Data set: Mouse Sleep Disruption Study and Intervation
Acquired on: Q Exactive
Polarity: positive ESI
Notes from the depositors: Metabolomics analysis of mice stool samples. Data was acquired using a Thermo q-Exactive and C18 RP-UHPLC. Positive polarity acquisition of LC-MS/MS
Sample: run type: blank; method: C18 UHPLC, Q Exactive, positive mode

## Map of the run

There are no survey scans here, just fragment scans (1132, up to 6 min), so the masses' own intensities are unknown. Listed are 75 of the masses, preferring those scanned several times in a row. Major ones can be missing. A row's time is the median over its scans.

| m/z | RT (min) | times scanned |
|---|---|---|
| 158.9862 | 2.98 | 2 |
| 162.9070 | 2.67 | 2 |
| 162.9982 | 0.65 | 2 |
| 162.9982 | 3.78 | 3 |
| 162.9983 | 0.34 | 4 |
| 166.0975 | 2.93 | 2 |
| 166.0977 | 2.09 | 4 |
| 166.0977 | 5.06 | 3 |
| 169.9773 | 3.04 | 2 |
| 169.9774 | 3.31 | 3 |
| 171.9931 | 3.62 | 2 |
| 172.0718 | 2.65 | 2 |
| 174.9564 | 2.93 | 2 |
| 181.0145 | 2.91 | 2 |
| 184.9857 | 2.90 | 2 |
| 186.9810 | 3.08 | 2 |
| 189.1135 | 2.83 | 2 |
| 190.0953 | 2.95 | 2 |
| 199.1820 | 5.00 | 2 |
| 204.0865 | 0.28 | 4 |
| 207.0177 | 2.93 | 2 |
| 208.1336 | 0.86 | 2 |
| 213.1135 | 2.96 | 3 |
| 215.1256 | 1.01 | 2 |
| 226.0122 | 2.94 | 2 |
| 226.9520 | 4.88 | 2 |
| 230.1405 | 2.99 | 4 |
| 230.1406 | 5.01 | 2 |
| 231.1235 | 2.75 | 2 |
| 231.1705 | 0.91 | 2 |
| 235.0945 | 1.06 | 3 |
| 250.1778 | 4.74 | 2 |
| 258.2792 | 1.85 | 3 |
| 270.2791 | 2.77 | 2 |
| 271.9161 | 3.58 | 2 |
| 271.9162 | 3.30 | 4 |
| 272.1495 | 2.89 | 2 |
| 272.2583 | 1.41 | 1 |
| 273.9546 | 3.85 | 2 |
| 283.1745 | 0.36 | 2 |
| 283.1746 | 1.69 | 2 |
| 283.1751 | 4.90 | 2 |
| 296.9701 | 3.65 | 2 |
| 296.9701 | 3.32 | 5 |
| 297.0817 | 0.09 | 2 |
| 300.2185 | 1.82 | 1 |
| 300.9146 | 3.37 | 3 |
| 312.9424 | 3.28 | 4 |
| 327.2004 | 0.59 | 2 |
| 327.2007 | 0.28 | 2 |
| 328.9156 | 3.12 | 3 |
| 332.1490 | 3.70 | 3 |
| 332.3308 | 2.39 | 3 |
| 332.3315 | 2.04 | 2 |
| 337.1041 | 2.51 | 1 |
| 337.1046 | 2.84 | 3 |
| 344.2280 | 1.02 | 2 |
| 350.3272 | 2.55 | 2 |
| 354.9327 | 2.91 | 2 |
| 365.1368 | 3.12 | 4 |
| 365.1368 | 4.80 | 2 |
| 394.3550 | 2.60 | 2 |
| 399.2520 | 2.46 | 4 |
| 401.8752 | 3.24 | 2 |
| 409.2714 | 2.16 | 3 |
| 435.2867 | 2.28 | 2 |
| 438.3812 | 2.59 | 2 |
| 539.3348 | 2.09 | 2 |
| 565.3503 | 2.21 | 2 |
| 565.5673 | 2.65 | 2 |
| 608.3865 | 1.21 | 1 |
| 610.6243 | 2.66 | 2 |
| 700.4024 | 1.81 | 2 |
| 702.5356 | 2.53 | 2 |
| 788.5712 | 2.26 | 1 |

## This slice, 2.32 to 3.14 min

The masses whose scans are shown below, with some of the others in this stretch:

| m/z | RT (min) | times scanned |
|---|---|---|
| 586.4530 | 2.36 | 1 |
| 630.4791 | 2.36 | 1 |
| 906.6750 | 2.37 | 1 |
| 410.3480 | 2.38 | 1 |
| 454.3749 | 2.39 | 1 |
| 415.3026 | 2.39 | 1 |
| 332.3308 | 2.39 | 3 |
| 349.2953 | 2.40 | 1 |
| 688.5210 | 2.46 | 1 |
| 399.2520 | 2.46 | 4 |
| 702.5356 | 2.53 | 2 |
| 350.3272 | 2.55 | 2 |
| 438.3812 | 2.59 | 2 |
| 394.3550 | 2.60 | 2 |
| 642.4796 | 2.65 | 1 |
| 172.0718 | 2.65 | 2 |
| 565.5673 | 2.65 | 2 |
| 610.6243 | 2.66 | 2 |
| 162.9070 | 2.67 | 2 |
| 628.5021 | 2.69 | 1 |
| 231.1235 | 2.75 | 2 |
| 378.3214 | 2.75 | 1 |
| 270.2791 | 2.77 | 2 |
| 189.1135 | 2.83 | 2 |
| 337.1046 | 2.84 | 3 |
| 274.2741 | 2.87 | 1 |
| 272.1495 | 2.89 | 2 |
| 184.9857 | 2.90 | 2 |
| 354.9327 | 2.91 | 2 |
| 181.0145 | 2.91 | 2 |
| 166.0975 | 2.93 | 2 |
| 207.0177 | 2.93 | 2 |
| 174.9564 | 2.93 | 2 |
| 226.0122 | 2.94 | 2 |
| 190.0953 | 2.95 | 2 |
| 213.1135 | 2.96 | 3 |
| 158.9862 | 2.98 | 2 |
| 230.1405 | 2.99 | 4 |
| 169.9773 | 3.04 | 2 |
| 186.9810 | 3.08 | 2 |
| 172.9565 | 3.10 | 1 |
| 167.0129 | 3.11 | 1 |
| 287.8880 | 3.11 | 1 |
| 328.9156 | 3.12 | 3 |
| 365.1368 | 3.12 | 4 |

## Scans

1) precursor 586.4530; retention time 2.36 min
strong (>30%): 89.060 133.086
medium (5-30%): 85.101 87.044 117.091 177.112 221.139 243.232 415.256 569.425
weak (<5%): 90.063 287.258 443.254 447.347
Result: Likely CCCCCCCCCCCOCCOCCOCCOCCOCCOCCOCCOCCOCCO or a close isomer (C29H60O10, [M+NH4]+).
Assigned peaks:
- 569.425 C29H61O10+ loss of NH3
- 415.256 C18H39O10+
- 243.232 C15H31O2+
- 221.139 C10H21O5+
- 177.112 C8H17O4+
- 133.086 C6H13O3+
- 117.091 C6H13O2+
- 89.060 C4H9O2+
- 87.044 C4H7O2+
- 85.101 C6H13+

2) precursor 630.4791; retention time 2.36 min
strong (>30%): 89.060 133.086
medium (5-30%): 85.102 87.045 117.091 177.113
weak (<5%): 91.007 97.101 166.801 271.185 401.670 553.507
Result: Ion formula probably C31H68NO11+. Likely class: Organooxygen compounds.
Assigned peaks:
- 177.113 C8H17O4+
- 133.086 C6H13O3+
- 117.091 C6H13O2+
- 97.101 C7H13+
- 89.060 C4H9O2+
- 87.045 C4H7O2+
- 85.102 C6H13+

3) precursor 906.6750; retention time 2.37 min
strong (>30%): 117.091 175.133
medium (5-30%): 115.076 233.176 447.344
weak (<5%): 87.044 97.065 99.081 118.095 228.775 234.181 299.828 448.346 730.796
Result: Likely CC(O)COC(C)COC(C)COC(C)COC(C)COC(C)COC(C)COC(C)COC(C)COC(C)COC(C)COC(C)COC(C)COC(C)COC(C)CO (C45H92O16, [M+NH4]+).
Candidates for C45H92O16 [M+NH4]+, with the chance of each:
- 76% CC(O)COC(C)COC(C)COC(C)COC(C)COC(C)COC(C)COC(C)COC(C)COC(C)COC(C)COC(C)COC(C)COC(C)COC(C)CO
- 24% something else
Assigned peaks:
- 233.176 C12H25O4+
- 175.133 C9H19O3+
- 117.091 C6H13O2+
- 115.076 C6H11O2+
- 99.081 C6H11O+
- 87.044 C4H7O2+

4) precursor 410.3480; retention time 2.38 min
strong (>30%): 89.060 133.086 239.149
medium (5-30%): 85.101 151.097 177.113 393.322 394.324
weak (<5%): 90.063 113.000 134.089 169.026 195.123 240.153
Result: [M+NH4]+ of C21H44O6; a weak lead is 2-[2-[2-[2-(2-undecoxyethoxy)ethoxy]ethoxy]ethoxy]ethanol, CCCCCCCCCCCOCCOCCOCCOCCOCCO or something close to it.
Assigned peaks:
- 393.322 C21H45O6+ loss of NH3
- 239.149 C10H23O6+
- 195.123 C8H19O5+
- 151.097 C6H15O4+
- 85.101 C6H13+

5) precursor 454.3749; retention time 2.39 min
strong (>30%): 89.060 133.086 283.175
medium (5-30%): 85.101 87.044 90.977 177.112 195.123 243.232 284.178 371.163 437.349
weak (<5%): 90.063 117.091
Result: [M+NH4]+ of C23H48O7; a weak lead is CCCCCCCCCCCOCCOCCOCCOCCOCCOCCO or something close to it.
Assigned peaks:
- 437.349 C23H49O7+ loss of NH3
- 283.175 C12H27O7+
- 243.232 C15H31O2+
- 195.123 C8H19O5+
- 177.112 C8H17O4+
- 133.086 C6H13O3+
- 117.091 C6H13O2+
- 89.060 C4H9O2+
- 87.044 C4H7O2+
- 85.101 C6H13+

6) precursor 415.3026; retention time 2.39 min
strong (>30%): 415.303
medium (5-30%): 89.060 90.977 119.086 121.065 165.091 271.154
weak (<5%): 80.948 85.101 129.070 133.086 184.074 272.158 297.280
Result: Elutes with scan 4, and the two masses fit one molecule, C21H44O6, as [M+NH4]+ there and [M+Na]+ here. [M+Na]+ of C21H44O6; a weak lead is 2-[2-[2-[2-(2-undecoxyethoxy)ethoxy]ethoxy]ethoxy]ethanol, CCCCCCCCCCCOCCOCCOCCOCCOCCO or something close to it. Likely class: Organooxygen compounds. This ion alone may not settle the call.
Assigned peaks:
- 415.303 C21H44NaO6+ precursor
- 297.280 C19H37O2+
- 165.091 C10H13O2+
- 129.070 C10H9+
- 121.065 C8H9O+
- 119.086 C9H11+
- 85.101 C6H13+

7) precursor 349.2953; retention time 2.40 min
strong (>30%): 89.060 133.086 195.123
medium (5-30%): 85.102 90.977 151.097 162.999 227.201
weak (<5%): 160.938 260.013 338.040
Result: C19H41O5+; most likely C19H40O5 as [M+H]+. No structure assigned. This scan alone may not settle the call.
Assigned peaks:
- 195.123 C8H19O5+
- 151.097 C6H15O4+
- 85.102 C6H13+

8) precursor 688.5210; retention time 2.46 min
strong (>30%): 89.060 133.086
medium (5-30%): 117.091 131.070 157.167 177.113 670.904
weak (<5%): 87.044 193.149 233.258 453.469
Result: C34H74NO12+; most likely C34H70O12 as [M+NH4]+. No structure assigned.
Candidates for C34H70O12 [M+NH4]+, with the chance of each:
- 36% CCCCCCCCCCCCOCCOCCOCCOCCOCCOCCOCCOCCOCCOCCOCCO
- 4% CCCCCCCCCCC(C)OCCOCCOCCOCCOCCOCCOCCOCCOCCOCCOCCO (in silico)
- 60% something else
Assigned peaks:
- 177.113 C8H17O4+
- 133.086 C6H13O3+
- 131.070 C6H11O3+
- 117.091 C6H13O2+
- 89.060 C4H9O2+
- 87.044 C4H7O2+

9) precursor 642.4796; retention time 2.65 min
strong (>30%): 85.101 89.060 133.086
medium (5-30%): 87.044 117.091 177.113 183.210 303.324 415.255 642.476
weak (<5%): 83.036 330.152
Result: C32H68NO11+; most likely C32H64O11 as [M+NH4]+. No structure assigned.
Candidates, with the chance of each:
- 28% CCCCCCCCCCCCOCCOCCOCCOCCOCCOCCOCCOCCOCCC(=O)OC as [M+NH4]+
- 19% CCCCCCCCCCCCOCCOCCOCCOCCOCCOCCOCCOCCOCCOC(C)=O as [M+NH4]+
- 6% CCCCCCCCCCOCCOCCOCCOCCOCCOCCOCCOCCOCCOCCOCCN as [M+H]+
- 4% CCCCCCCCCCCCCC(=O)OCCOCCOCCOCCOCCOCCOCCOCCOCCO as [M+NH4]+
- 43% something else
Assigned peaks:
- 642.476 C32H68NO11+ precursor
- 415.255 C18H39O10+
- 183.210 C13H27+
- 177.113 C8H17O4+
- 133.086 C6H13O3+
- 117.091 C6H13O2+
- 89.060 C4H9O2+
- 87.044 C4H7O2+
- 85.101 C6H13+

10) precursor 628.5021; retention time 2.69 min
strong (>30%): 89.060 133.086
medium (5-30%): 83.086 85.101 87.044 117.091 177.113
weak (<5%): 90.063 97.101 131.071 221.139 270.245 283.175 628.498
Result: [M+NH4]+ of C32H66O10; a weak lead is CCCCCCCCCCCCCCOCCOCCOCCOCCOCCOCCOCCOCCOCCO or something close to it. Likely class: Organooxygen compounds.
Assigned peaks:
- 628.498 C32H70NO10+ precursor
- 177.113 C8H17O4+
- 133.086 C6H13O3+
- 117.091 C6H13O2+
- 89.060 C4H9O2+
- 87.044 C4H7O2+
- 85.101 C6H13+
- 83.086 C6H11+

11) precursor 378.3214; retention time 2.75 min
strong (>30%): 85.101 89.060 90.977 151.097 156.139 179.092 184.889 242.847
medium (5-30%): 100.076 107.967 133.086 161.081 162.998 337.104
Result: Ion formula probably C20H44NO5+.
Assigned peaks:
- 179.092 C7H15O5+
- 161.081 C7H13O4+
- 156.139 C9H18NO+
- 151.097 C6H15O4+
- 85.101 C6H13+

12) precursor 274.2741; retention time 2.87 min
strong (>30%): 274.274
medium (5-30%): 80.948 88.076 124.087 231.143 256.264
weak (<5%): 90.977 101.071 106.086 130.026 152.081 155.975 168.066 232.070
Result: Ion formula C16H36NO2+; adduct and structure open.

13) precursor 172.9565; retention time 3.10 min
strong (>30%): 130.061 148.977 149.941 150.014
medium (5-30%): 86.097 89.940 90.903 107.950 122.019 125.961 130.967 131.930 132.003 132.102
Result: Likely iron adduct ion: FeC4H6N2Cl+.

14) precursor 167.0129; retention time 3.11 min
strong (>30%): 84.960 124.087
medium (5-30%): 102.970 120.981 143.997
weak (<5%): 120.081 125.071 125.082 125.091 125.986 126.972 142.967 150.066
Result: Likely calcium adduct ion: CaC5H7N2O2+.

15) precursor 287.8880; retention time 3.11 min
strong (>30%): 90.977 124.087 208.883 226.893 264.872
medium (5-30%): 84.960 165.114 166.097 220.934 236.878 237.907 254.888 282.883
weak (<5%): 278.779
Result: Likely inorganic or metal-containing ion.

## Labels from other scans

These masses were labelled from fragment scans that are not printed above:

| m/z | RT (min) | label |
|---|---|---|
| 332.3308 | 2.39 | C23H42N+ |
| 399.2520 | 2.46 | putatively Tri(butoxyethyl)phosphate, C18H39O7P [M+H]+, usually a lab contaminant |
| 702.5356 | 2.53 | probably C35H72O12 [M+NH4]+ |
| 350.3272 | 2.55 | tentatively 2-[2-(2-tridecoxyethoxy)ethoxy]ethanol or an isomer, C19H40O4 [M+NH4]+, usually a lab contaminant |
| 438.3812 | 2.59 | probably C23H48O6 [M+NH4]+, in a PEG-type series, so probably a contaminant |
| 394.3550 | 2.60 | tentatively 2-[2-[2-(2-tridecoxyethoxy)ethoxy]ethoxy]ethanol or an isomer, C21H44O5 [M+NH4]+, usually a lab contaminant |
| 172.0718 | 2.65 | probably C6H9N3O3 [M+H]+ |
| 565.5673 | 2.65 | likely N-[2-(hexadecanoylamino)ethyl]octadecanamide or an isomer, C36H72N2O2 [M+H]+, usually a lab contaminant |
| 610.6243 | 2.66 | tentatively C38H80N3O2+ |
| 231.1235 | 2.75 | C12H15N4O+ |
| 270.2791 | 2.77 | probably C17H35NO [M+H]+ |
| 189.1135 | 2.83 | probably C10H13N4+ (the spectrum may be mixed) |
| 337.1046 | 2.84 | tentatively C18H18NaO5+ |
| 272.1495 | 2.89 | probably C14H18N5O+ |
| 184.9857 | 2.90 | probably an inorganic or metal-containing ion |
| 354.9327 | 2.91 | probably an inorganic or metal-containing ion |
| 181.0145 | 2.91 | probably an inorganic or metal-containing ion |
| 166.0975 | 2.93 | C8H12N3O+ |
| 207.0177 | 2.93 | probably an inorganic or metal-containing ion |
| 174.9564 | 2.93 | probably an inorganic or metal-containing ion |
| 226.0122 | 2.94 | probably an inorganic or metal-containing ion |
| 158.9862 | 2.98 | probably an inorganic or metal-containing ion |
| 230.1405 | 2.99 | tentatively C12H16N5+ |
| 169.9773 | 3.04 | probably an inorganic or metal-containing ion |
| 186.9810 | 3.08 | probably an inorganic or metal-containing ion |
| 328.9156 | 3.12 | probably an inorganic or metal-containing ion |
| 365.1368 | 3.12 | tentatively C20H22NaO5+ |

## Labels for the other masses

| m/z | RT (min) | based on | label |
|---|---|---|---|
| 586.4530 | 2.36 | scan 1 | likely CCCCCCCCCCCOCCOCCOCCOCCOCCOCCOCCOCCOCCO or an isomer, C29H60O10 [M+NH4]+, usually a lab contaminant |
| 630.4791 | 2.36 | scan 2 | tentatively C31H68NO11+ |
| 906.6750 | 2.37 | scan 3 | likely CC(O)COC(C)COC(C)COC(C)COC(C)COC(C)COC(C)COC(C)COC(C)COC(C)COC(C)COC(C)COC(C)COC(C)COC(C)CO, C45H92O16 [M+NH4]+, usually a lab contaminant |
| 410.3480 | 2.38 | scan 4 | tentatively 2-[2-[2-[2-(2-undecoxyethoxy)ethoxy]ethoxy]ethoxy]ethanol or an isomer, C21H44O6 [M+NH4]+, usually a lab contaminant |
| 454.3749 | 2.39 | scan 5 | tentatively CCCCCCCCCCCOCCOCCOCCOCCOCCOCCO or an isomer, C23H48O7 [M+NH4]+, usually a lab contaminant |
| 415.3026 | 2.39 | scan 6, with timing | probably [M+Na]+ of the molecule that gives 410.3480 (C21H44O6), usually a lab contaminant |
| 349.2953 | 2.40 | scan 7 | probably C19H40O5 [M+H]+ |
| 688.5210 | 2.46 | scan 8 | probably C34H70O12 [M+NH4]+ |
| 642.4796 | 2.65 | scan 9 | probably C32H64O11 [M+NH4]+, in a PEG-type series, so probably a contaminant |
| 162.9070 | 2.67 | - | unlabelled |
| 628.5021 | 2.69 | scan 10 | tentatively CCCCCCCCCCCCCCOCCOCCOCCOCCOCCOCCOCCOCCOCCO or an isomer, C32H66O10 [M+NH4]+, usually a lab contaminant |
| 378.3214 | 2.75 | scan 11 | tentatively C20H44NO5+, in a PEG-type series, so probably a contaminant |
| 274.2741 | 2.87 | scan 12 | probably C16H36NO2+ |
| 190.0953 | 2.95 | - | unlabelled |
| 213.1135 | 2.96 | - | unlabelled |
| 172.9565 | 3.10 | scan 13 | probably an iron adduct ion |
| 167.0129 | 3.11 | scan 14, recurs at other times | probably a calcium adduct ion (perhaps background, or a peak's tail) |
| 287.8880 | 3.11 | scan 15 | probably an inorganic or metal-containing ion |

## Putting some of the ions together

- At 2.38 min, 2 masses probably come from one molecule, tentatively 2-[2-[2-[2-(2-undecoxyethoxy)ethoxy]ethoxy]ethoxy]ethanol or an isomer (C21H44O6), usually a lab contaminant: 410.3480 [M+NH4]+ and 415.3026 [M+Na]+.